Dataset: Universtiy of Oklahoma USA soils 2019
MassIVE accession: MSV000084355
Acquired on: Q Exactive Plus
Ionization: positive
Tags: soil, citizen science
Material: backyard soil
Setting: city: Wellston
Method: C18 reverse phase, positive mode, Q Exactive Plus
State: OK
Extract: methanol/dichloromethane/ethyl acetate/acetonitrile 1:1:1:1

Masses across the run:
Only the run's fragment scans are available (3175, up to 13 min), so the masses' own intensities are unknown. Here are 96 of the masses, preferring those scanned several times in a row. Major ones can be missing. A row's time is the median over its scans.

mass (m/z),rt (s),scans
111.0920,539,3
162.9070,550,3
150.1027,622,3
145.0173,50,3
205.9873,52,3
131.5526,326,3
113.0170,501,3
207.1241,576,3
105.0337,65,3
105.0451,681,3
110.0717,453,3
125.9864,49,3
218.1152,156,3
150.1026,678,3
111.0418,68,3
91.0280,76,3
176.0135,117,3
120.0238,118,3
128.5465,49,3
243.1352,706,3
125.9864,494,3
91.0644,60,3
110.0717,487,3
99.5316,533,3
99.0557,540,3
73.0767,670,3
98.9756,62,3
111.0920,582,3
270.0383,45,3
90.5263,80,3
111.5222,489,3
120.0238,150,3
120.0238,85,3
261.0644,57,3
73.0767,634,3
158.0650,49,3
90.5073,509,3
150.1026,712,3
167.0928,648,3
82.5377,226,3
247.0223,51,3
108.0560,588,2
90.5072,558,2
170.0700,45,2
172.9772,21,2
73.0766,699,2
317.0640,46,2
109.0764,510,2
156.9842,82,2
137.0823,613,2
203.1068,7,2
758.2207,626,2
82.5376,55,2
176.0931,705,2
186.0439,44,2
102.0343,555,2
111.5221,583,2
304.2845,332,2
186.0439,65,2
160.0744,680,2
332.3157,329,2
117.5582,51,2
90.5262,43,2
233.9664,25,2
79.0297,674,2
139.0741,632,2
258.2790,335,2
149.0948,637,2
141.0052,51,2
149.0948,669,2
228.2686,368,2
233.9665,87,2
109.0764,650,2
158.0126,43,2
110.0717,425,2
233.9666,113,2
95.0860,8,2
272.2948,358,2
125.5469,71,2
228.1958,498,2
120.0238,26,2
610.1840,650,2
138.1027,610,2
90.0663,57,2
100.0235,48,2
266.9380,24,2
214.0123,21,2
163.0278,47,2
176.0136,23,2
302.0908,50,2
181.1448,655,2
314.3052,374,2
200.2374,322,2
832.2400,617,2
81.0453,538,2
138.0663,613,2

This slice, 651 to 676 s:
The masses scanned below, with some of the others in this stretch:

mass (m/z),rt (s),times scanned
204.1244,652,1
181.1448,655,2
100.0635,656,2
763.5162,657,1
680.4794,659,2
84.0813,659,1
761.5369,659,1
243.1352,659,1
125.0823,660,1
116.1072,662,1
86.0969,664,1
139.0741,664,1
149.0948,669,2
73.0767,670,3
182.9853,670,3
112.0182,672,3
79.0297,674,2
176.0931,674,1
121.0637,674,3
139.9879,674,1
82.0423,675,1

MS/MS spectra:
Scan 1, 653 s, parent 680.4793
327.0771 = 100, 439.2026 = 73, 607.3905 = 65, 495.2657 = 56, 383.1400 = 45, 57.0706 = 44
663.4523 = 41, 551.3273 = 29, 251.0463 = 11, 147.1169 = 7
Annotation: Likely Tris(2,4-di-tert-butylphenyl)phosphate, CC(C)(C)c1ccc(OP(=O)(Oc2ccc(C(C)(C)C)cc2C(C)(C)C)Oc2ccc(C(C)(C)C)cc2C(C)(C)C)c(C(C)(C)C)c1 (C42H63O4P, [M+NH4]+). Class: Organic phosphoric acids and derivatives.
Ranked candidates for C42H63O4P [M+NH4]+: Tris(2,4-di-tert-butylphenyl)phosphate, CC(C)(C)c1ccc(OP(=O)(Oc2ccc(C(C)(C)C)cc2C(C)(C)C)Oc2ccc(C(C)(C)C)cc2C(C)(C)C)c(C(C)(C)C)c1 0.71; other 0.29
Peaks: 57.0706 C4H9+; 147.1169 C11H15+; 251.0463 C12H12O4P+; 327.0771 C18H16O4P+; 383.1400 C22H24O4P+; 439.2026 C26H32O4P+; 495.2657 C30H40O4P+; 551.3273 C34H48O4P+; 607.3905 C38H56O4P+ (loss of C4H11N); 663.4523 C42H64O4P+ (loss of NH3)

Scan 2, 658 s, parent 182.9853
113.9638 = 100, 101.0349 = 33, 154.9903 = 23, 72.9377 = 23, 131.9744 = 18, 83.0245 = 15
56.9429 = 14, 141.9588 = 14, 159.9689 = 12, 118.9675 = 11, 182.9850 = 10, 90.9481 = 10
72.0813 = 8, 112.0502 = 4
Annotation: Probably not a sample metabolite as such: iron adduct ion, FeC5H7N2O2+.

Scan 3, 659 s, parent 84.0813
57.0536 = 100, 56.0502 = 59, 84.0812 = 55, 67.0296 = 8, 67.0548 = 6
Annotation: Ion C5H10N+, likely [M+H]+ of C5H9N; structure open.

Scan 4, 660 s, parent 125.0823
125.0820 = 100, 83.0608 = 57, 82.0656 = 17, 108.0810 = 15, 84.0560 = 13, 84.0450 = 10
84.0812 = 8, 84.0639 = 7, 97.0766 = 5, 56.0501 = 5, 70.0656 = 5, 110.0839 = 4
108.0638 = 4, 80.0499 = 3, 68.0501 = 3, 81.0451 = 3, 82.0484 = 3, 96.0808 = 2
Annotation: Tentative formulas, best first: C5H9N4+, score 0.44. Small ions: 108.0810 C7H10N+, 97.0766 C5H9N2+, 84.0812 C5H10N+, 84.0450 C4H6NO+, 83.0608 C4H7N2+, 82.0656 C5H8N+, 70.0656 C4H8N+, 56.0501 C3H6N+.

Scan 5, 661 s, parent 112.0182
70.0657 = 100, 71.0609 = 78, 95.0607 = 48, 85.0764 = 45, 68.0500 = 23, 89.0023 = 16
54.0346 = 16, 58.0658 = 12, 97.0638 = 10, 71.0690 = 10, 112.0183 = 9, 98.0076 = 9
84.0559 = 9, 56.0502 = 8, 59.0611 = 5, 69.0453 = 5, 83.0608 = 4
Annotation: No annotation.

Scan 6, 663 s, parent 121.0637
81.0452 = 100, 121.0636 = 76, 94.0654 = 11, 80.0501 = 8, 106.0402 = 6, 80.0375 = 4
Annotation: Small ions: 81.0452 C4H5N2+, 80.0501 C5H6N+.

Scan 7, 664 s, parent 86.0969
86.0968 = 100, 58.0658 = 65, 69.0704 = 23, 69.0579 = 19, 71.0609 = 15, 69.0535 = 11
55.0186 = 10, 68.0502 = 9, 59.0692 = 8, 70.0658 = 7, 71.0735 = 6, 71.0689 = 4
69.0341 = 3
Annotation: Ion C5H12N+, likely [M+H]+ of C5H11N; structure open.
Peaks: 58.0658 C3H8N+ (loss of C2H4); 69.0704 C5H9+ (loss of NH3); 70.0658 C4H8N+ (loss of CH4); 86.0968 C5H12N+ precursor

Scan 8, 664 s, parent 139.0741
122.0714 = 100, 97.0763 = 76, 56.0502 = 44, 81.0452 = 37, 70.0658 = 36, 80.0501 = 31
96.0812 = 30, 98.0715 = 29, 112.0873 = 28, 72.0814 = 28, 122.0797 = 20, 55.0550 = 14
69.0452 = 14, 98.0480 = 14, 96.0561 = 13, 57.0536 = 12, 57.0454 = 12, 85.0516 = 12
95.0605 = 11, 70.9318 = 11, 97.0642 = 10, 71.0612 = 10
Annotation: Small ions: 97.0763 C5H9N2+, 95.0605 C5H7N2+, 81.0452 C4H5N2+, 80.0501 C5H6N+, 72.0814 C4H10N+, 71.0612 C3H7N2+, 70.0658 C4H8N+, 69.0452 C3H5N2+, 55.0550 C4H7+.

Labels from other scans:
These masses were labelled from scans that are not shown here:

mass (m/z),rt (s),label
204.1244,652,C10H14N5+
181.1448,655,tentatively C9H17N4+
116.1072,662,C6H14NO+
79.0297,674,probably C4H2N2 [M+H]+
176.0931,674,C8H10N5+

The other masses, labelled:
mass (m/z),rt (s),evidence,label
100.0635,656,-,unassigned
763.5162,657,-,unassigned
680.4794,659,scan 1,"likely Tris(2,4-di-tert-butylphenyl)phosphate, C42H63O4P [M+NH4]+, usually a lab contaminant"
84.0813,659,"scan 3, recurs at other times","probably C5H9N [M+H]+ (perhaps background, or a peak's tail)"
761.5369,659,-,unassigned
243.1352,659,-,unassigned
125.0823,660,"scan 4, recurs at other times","unassigned (perhaps background, or a peak's tail)"
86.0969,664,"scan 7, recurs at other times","probably C5H11N [M+H]+ (perhaps background, or a peak's tail)"
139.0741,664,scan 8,unassigned
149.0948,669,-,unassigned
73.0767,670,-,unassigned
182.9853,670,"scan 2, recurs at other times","probably an iron adduct ion (perhaps background, or a peak's tail)"
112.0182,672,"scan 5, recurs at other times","unassigned (perhaps background, or a peak's tail)"
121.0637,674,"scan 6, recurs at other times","unassigned (perhaps background, or a peak's tail)"
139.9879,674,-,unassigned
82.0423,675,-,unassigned